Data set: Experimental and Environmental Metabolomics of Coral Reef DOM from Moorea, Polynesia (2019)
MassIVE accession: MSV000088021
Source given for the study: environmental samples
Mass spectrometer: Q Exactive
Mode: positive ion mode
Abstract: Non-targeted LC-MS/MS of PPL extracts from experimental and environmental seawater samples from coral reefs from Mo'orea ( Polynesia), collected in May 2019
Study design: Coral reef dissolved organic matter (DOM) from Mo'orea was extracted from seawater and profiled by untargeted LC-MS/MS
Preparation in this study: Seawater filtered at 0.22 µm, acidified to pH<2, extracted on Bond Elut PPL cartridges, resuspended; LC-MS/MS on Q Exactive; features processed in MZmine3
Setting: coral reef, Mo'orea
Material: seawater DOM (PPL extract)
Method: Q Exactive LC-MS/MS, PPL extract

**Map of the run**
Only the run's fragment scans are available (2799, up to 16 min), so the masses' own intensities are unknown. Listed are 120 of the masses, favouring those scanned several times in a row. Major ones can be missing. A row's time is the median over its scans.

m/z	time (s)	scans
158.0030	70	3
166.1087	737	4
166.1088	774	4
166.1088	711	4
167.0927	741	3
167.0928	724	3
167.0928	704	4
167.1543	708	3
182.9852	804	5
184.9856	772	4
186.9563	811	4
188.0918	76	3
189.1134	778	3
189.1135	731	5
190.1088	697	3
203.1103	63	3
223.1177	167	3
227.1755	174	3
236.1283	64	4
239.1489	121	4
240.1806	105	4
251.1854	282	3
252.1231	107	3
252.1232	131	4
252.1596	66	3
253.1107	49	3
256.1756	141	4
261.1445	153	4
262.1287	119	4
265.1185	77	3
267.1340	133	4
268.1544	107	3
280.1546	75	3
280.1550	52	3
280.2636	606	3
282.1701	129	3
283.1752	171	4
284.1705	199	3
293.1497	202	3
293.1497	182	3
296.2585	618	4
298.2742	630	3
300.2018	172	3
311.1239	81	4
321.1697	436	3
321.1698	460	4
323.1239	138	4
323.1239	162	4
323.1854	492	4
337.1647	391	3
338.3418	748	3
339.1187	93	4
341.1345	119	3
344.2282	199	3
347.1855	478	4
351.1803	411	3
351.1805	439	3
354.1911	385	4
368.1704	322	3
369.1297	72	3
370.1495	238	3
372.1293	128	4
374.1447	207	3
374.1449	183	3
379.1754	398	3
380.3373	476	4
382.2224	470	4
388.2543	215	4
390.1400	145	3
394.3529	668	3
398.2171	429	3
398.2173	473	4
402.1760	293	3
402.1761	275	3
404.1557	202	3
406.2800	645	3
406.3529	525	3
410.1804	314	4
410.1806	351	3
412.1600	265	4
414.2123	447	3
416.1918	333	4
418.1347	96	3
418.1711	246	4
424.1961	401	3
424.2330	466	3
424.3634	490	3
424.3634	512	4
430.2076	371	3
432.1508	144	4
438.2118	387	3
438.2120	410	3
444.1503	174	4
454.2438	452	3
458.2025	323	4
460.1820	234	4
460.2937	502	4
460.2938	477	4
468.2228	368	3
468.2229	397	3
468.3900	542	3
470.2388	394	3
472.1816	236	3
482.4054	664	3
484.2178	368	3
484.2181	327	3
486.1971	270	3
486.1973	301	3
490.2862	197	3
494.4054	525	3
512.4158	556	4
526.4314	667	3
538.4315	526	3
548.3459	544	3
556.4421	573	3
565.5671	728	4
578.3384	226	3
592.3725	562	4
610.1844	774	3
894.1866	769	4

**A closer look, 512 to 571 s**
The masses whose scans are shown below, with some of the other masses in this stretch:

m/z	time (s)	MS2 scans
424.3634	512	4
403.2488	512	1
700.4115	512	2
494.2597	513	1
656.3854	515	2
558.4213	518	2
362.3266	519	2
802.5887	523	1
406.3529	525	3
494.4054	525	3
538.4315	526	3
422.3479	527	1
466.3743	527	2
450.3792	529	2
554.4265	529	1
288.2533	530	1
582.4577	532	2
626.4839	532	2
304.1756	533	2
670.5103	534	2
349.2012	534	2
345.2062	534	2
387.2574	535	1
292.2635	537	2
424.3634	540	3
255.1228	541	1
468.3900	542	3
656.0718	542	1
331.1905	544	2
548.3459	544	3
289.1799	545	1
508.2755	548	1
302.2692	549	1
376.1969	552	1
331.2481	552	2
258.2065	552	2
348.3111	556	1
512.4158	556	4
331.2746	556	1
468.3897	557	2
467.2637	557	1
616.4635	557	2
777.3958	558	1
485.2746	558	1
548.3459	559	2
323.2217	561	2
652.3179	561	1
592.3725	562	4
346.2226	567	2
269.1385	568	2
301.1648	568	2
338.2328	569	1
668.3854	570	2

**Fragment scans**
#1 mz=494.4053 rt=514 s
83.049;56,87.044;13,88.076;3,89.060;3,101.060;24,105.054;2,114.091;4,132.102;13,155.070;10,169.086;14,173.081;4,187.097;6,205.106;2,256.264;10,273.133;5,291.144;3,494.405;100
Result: The ion is C26H56NO7+.
Peak assignments: 83.049 C5H7O+; 87.044 C4H7O2+; 88.076 C4H10NO+; 101.060 C5H9O2+; 105.054 C4H9O3+; 114.091 C6H12NO+; 132.102 C6H14NO2+; 155.070 C8H11O3+; 169.086 C9H13O3+; 173.081 C8H13O4+; 187.097 C9H15O4+; 205.106 C9H17O5+; 256.264 C16H34NO+; 494.405 C26H56NO7+ (precursor)

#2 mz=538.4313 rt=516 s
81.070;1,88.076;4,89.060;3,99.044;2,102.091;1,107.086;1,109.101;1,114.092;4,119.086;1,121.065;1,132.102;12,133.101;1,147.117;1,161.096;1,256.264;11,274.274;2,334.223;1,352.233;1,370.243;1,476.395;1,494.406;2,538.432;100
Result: Ion formula probably C28H60NO8+.
Peak assignments: 81.070 C6H9+; 88.076 C4H10NO+; 99.044 C5H7O2+; 102.091 C5H12NO+; 107.086 C8H11+; 109.101 C8H13+; 114.092 C6H12NO+; 119.086 C9H11+; 121.065 C8H9O+; 132.102 C6H14NO2+; 133.101 C10H13+; 147.117 C11H15+; 161.096 C11H13O+; 256.264 C16H34NO+; 274.274 C16H36NO2+; 352.233 C16H34NO7+ loss of C12H26O; 370.243 C16H36NO8+ loss of C12H24; 476.395 C26H54NO6+ loss of C2H6O2; 494.406 C26H56NO7+ loss of C2H4O; 538.432 C28H60NO8+ (precursor)

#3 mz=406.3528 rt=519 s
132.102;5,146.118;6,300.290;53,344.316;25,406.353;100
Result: The ion is C22H48NO5+. Likely class: Organonitrogen compounds.
Peak assignments: 132.102 C6H14NO2+; 146.118 C7H16NO2+; 300.290 C18H38NO2+ loss of C4H10O3; 344.316 C20H42NO3+ loss of C2H6O2; 406.353 C22H48NO5+ (precursor)

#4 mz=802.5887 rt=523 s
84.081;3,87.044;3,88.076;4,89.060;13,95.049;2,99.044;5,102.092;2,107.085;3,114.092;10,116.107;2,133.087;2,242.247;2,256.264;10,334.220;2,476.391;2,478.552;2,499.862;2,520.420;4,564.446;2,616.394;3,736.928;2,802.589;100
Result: Fragments with one fitting formula: 116.107 C6H14NO+, 114.092 C6H12NO+, 107.085 C8H11+, 102.092 C5H12NO+, 99.044 C5H7O2+, 89.060 C4H9O2+, 88.076 C4H10NO+, 87.044 C4H7O2+, 84.081 C5H10N+. Possible markers: 89.060 (polyethylene glycol unit), 84.081 (lysine or pipecolate immonium).

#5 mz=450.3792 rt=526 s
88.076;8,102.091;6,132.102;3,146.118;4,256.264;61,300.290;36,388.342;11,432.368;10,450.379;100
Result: Ion C24H52NO6+, likely [M+H]+ of C24H51NO6; structure open.
Candidates for C24H51NO6 [M+H]+, with the chance of each: CCCCCCCCCCCCN(CCOCCOCCO)CCOCCOCCO: 0.16; CCCCCCCCCCCCN(CCOCCO)CCOCCOCCOCCO (in silico): 0.15; something else: 0.69
Peak assignments: 88.076 C4H10NO+; 102.091 C5H12NO+; 132.102 C6H14NO2+; 146.118 C7H16NO2+; 256.264 C16H34NO+ loss of C8H18O5; 300.290 C18H38NO2+ loss of C6H14O4; 388.342 C22H46NO4+ loss of C2H6O2; 432.368 C24H50NO5+ loss of H2O; 450.379 C24H52NO6+ (precursor)

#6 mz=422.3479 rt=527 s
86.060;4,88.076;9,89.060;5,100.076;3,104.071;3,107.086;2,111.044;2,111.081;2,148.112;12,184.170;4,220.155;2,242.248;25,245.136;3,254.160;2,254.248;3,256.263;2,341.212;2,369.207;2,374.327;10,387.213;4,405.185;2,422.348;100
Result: Ion formula probably C22H48NO6+.
Peak assignments: 86.060 C4H8NO+; 88.076 C4H10NO+; 100.076 C5H10NO+; 104.071 C4H10NO2+; 107.086 C8H11+; 111.044 C6H7O2+; 111.081 C7H11O+; 148.112 C10H14N+; 184.170 C11H22NO+; 220.155 C10H22NO4+; 242.248 C15H32NO+ loss of C7H16O5; 254.160 C10H24NO6+ loss of C12H24; 256.263 C16H34NO+ loss of C6H14O5; 374.327 C21H44NO4+ loss of CH4O2; 422.348 C22H48NO6+ (precursor)

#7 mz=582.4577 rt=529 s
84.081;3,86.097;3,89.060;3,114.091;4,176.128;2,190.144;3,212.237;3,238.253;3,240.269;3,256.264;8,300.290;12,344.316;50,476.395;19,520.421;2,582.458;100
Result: Ion C30H64NO9+, likely [M+H]+ of C30H63NO9; structure open.
Candidates for C30H63NO9 [M+H]+, with the chance of each: CCCCCCCCCCCCN(CCOCCOCCO)CCOCCOCCOCCOCCOCCO (in silico): 0.22; something else: 0.78
Peak assignments: 84.081 C5H10N+; 86.097 C5H12N+; 89.060 C4H9O2+; 114.091 C6H12NO+; 176.128 C8H18NO3+; 190.144 C9H20NO3+; 212.237 C14H30N+; 238.253 C16H32N+; 240.269 C16H34N+; 256.264 C16H34NO+; 300.290 C18H38NO2+; 344.316 C20H42NO3+; 476.395 C26H54NO6+ loss of C4H10O3; 520.421 C28H58NO7+ loss of C2H6O2; 582.458 C30H64NO9+ (precursor)

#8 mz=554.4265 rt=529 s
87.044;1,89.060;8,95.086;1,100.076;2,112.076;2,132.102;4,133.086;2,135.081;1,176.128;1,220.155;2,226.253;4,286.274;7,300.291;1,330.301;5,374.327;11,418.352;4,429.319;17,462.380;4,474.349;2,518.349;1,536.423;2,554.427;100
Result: Ion C28H60NO9+, likely [M+H]+ of C28H59NO9; structure open. This scan alone may not settle the call.
Candidates for C28H59NO9 [M+H]+, with the chance of each: CCCCCCCCCCN(CCOCCOCCOCCO)CCOCCOCCOCCOCCO (in silico): 0.15; something else: 0.85
Peak assignments: 87.044 C4H7O2+; 89.060 C4H9O2+; 95.086 C7H11+; 100.076 C5H10NO+; 112.076 C6H10NO+; 132.102 C6H14NO2+; 133.086 C6H13O3+; 135.081 C9H11O+; 176.128 C8H18NO3+; 220.155 C10H22NO4+; 226.253 C15H32N+; 286.274 C17H36NO2+; 330.301 C19H40NO3+; 374.327 C21H44NO4+ loss of C7H16O5; 418.352 C23H48NO5+ loss of C5H12O4; 462.380 C25H52NO6+ loss of C3H8O3; 554.427 C28H60NO9+ (precursor)

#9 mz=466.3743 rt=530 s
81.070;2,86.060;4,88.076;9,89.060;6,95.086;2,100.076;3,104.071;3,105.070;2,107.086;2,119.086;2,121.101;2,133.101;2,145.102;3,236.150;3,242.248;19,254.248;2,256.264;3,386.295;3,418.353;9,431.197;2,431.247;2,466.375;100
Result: Ion formula probably C24H52NO7+.
Peak assignments: 81.070 C6H9+; 86.060 C4H8NO+; 88.076 C4H10NO+; 95.086 C7H11+; 100.076 C5H10NO+; 104.071 C4H10NO2+; 105.070 C8H9+; 107.086 C8H11+; 119.086 C9H11+; 121.101 C9H13+; 133.101 C10H13+; 145.102 C11H13+; 236.150 C10H22NO5+; 242.248 C15H32NO+; 254.248 C16H32NO+; 256.264 C16H34NO+; 418.353 C23H48NO5+ loss of CH4O2; 466.375 C24H52NO7+ (precursor)

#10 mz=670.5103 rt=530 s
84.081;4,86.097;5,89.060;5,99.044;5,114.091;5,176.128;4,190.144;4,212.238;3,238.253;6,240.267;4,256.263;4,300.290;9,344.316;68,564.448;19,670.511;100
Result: Ion C34H72NO11+, likely [M+H]+ of C34H71NO11; structure open.
Candidates for C34H71NO11 [M+H]+, with the chance of each: CCCCCCCCCCCCN(CCOCCOCCO)CCOCCOCCOCCOCCOCCOCCOCCO (in silico): 0.19; something else: 0.81
Peak assignments: 84.081 C5H10N+; 86.097 C5H12N+; 89.060 C4H9O2+; 99.044 C5H7O2+; 114.091 C6H12NO+; 176.128 C8H18NO3+; 190.144 C9H20NO3+; 212.238 C14H30N+; 238.253 C16H32N+; 300.290 C18H38NO2+; 344.316 C20H42NO3+; 564.448 C30H62NO8+ loss of C4H10O3; 670.511 C34H72NO11+ (precursor)

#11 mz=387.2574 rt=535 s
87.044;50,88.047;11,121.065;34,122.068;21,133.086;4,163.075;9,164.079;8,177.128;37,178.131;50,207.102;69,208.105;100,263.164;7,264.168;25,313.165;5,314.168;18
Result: The ion is C20H36NO6+. What was isolated is the M+1 isotope of that ion.

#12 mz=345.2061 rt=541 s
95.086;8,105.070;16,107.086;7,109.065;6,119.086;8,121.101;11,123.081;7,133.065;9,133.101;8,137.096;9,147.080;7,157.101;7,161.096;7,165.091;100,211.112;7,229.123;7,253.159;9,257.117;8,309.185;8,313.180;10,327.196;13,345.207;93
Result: The ion is C21H29O4+.
Peak assignments: 95.086 C7H11+; 105.070 C8H9+; 107.086 C8H11+; 109.065 C7H9O+; 119.086 C9H11+; 121.101 C9H13+; 123.081 C8H11O+; 133.065 C9H9O+; 133.101 C10H13+; 137.096 C9H13O+; 147.080 C10H11O+ loss of C11H18O3; 157.101 C12H13+ loss of C9H16O4; 161.096 C11H13O+ loss of C10H16O3; 165.091 C10H13O2+ loss of C11H16O2; 211.112 C15H15O+ loss of C6H14O3; 229.123 C15H17O2+ loss of C6H12O2; 253.159 C18H21O+ loss of C3H8O3; 257.117 C16H17O3+ loss of C5H12O; 309.185 C21H25O2+ loss of 2 H2O; 313.180 C20H25O3+ loss of CH4O; 327.196 C21H27O3+ loss of H2O; 345.207 C21H29O4+ (precursor)

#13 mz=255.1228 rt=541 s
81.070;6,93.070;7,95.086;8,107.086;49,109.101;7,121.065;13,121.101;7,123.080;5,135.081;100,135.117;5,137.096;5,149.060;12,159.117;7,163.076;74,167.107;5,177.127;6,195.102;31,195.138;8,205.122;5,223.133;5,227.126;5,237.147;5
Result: The ion is C13H19O5+.
Peak assignments: 81.070 C6H9+ loss of C7H10O5; 93.070 C7H9+ loss of C6H10O5; 95.086 C7H11+ loss of C6H8O5; 107.086 C8H11+ loss of C5H8O5; 109.101 C8H13+ loss of C5H6O5; 121.065 C8H9O+ loss of C5H10O4; 121.101 C9H13+ loss of C4H6O5; 123.080 C8H11O+ loss of C5H8O4; 135.081 C9H11O+ loss of C4H8O4; 135.117 C10H15+ loss of C3H4O5; 137.096 C9H13O+ loss of C4H6O4; 149.060 C9H9O2+ loss of C4H10O3; 159.117 C12H15+ loss of CH4O5; 163.076 C10H11O2+ loss of C3H8O3; 167.107 C10H15O2+ loss of C3H4O3; 177.127 C12H17O+ loss of CH2O4; 195.102 C11H15O3+ loss of C2H4O2

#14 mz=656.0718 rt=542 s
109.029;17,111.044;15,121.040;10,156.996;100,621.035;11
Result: Neutral losses: H2O + NH3 to 621.035. Fragments with one fitting formula: 111.044 C6H7O2+, 109.029 C6H5O2+.

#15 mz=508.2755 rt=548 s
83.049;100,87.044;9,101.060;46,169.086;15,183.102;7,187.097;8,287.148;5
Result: Ion C23H42NO11+, likely [M+NH4]+ of C23H38O11; structure open.
Peak assignments: 83.049 C5H7O+; 87.044 C4H7O2+; 101.060 C5H9O2+; 169.086 C9H13O3+; 183.102 C10H15O3+; 187.097 C9H15O4+; 287.148 C14H23O6+

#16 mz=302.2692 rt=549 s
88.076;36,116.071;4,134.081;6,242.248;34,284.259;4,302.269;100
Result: The ion is C17H36NO3+.
Peak assignments: 88.076 C4H10NO+; 116.071 C5H10NO2+ loss of C12H26O; 134.081 C5H12NO3+ loss of C12H24; 242.248 C15H32NO+ loss of C2H4O2; 284.259 C17H34NO2+ loss of H2O; 302.269 C17H36NO3+ (precursor)

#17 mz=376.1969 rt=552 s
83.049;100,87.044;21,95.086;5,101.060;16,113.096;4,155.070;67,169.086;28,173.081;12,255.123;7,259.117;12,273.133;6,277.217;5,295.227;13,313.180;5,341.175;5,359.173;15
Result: Ion C17H30NO8+, likely [M+NH4]+ of C17H26O8; structure open. Likely class: Carboxylic acids and derivatives.
Peak assignments: 83.049 C5H7O+; 87.044 C4H7O2+; 95.086 C7H11+; 101.060 C5H9O2+; 113.096 C7H13O+; 155.070 C8H11O3+; 169.086 C9H13O3+; 173.081 C8H13O4+; 255.123 C13H19O5+ loss of C4H11NO3; 259.117 C12H19O6+ loss of C5H11NO2; 273.133 C13H21O6+ loss of C4H9NO2

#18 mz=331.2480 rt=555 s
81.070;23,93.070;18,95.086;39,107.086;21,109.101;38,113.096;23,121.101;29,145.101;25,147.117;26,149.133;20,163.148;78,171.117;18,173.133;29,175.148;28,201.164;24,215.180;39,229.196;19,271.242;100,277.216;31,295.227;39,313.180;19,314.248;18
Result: Ion C18H35O5+, likely [M+H]+ of C18H34O5; structure open.
Peak assignments: 81.070 C6H9+; 93.070 C7H9+; 95.086 C7H11+; 107.086 C8H11+; 109.101 C8H13+; 113.096 C7H13O+; 121.101 C9H13+; 145.101 C11H13+; 147.117 C11H15+; 149.133 C11H17+; 163.148 C12H19+; 171.117 C13H15+; 173.133 C13H17+; 175.148 C13H19+; 201.164 C15H21+; 215.180 C16H23+; 229.196 C17H25+; 277.216 C18H29O2+ loss of 3 H2O; 295.227 C18H31O3+ loss of 2 H2O

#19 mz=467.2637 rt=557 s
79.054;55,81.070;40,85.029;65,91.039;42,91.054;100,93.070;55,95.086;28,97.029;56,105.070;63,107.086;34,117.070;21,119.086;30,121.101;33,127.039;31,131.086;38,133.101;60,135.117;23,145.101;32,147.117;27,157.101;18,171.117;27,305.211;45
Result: Likely the lipid MGMG 16:4 (C25H40O9, [M+H-H2O]+).
Peak assignments: 79.054 C6H7+; 81.070 C6H9+; 85.029 C4H5O2+; 91.039 C3H7O3+; 91.054 C7H7+; 93.070 C7H9+; 95.086 C7H11+; 97.029 C5H5O2+; 105.070 C8H9+; 107.086 C8H11+; 117.070 C9H9+; 119.086 C9H11+; 121.101 C9H13+; 127.039 C6H7O3+; 131.086 C10H11+; 133.101 C10H13+; 135.117 C10H15+; 145.101 C11H13+; 147.117 C11H15+; 157.101 C12H13+; 171.117 C13H15+; 305.211 C19H29O3+ loss of C6H10O5

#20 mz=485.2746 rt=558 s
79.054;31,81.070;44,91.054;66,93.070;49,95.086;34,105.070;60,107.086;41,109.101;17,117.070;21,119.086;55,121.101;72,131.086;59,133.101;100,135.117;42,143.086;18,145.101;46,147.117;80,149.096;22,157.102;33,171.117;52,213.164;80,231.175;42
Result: Tentatively the lipid MGMG 16:4 (C25H40O9, [M+H]+).
Peak assignments: 79.054 C6H7+; 81.070 C6H9+; 91.054 C7H7+; 93.070 C7H9+; 95.086 C7H11+; 105.070 C8H9+; 107.086 C8H11+; 109.101 C8H13+; 117.070 C9H9+; 119.086 C9H11+; 121.101 C9H13+; 131.086 C10H11+; 133.101 C10H13+; 135.117 C10H15+; 143.086 C11H11+; 145.101 C11H13+; 147.117 C11H15+; 149.096 C10H13O+; 157.102 C12H13+; 171.117 C13H15+; 213.164 C16H21+; 231.175 C16H23O+

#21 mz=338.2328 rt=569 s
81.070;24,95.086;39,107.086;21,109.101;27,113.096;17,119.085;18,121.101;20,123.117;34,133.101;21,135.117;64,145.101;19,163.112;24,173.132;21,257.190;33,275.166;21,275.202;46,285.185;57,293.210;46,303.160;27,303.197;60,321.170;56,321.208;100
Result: Ion C19H32NO4+, likely [M+NH4]+ of C19H28O4; structure open.
Peak assignments: 81.070 C6H9+; 95.086 C7H11+; 107.086 C8H11+; 109.101 C8H13+; 113.096 C7H13O+; 119.085 C9H11+; 121.101 C9H13+; 123.117 C9H15+; 133.101 C10H13+; 135.117 C10H15+; 145.101 C11H13+ loss of C8H19NO4; 163.112 C11H15O+ loss of C8H17NO3; 173.132 C13H17+ loss of C6H15NO4; 257.190 C18H25O+; 275.202 C18H27O2+ loss of CH5NO2; 285.185 C19H25O2+ loss of 2 H2O + NH3; 293.210 C18H29O3+ loss of CH3NO

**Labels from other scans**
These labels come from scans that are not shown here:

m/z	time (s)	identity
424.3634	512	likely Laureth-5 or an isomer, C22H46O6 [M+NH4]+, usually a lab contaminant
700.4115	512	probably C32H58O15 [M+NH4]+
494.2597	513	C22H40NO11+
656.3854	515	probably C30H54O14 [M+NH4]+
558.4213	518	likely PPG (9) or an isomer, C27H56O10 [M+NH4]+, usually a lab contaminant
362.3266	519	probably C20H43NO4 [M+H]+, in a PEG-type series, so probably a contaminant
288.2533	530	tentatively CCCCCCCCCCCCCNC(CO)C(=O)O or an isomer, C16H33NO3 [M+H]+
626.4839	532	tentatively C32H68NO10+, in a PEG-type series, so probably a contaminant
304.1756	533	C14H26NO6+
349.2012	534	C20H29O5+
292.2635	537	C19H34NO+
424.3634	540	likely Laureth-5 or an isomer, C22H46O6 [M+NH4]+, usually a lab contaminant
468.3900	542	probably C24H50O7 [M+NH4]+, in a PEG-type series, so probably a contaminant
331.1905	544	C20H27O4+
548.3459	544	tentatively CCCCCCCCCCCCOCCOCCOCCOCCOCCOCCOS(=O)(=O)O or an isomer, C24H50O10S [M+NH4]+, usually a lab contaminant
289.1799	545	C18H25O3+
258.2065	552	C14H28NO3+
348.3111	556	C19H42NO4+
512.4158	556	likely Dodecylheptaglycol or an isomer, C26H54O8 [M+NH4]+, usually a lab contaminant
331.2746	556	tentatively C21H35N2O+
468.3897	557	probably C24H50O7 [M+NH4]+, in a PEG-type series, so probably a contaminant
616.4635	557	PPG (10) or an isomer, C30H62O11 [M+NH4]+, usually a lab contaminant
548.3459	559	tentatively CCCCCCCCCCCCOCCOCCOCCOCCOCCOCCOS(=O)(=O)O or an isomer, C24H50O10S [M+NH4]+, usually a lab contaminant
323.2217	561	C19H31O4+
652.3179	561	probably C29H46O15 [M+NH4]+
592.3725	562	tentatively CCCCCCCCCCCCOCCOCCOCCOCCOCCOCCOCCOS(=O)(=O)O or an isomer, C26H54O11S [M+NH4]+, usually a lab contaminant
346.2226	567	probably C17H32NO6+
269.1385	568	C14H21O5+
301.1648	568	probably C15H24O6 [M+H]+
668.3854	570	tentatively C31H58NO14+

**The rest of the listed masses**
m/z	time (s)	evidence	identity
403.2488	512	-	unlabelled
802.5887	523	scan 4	unlabelled
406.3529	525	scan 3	C22H48NO5+, in a PEG-type series, so probably a contaminant
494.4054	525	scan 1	C26H56NO7+, in a PEG-type series, so probably a contaminant
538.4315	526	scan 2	tentatively C28H60NO8+, in a PEG-type series, so probably a contaminant
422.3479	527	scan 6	tentatively C22H48NO6+
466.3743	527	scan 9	tentatively C24H52NO7+
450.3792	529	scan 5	probably C24H51NO6 [M+H]+, in a PEG-type series, so probably a contaminant
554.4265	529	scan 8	probably C28H59NO9 [M+H]+
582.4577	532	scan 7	probably C30H63NO9 [M+H]+, in a PEG-type series, so probably a contaminant
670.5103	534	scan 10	probably C34H71NO11 [M+H]+, in a PEG-type series, so probably a contaminant
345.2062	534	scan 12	C21H29O4+
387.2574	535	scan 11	perhaps an isotope peak of C20H36NO6+
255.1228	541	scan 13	C13H19O5+
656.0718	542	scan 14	unlabelled
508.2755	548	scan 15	probably C23H38O11 [M+NH4]+
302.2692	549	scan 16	C17H36NO3+
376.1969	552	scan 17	probably C17H26O8 [M+NH4]+
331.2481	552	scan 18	probably C18H34O5 [M+H]+
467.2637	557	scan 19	likely MGMG 16:4, C25H40O9 [M+H-H2O]+
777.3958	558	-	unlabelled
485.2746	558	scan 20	tentatively MGMG 16:4, C25H40O9 [M+H]+
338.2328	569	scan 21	probably C19H28O4 [M+NH4]+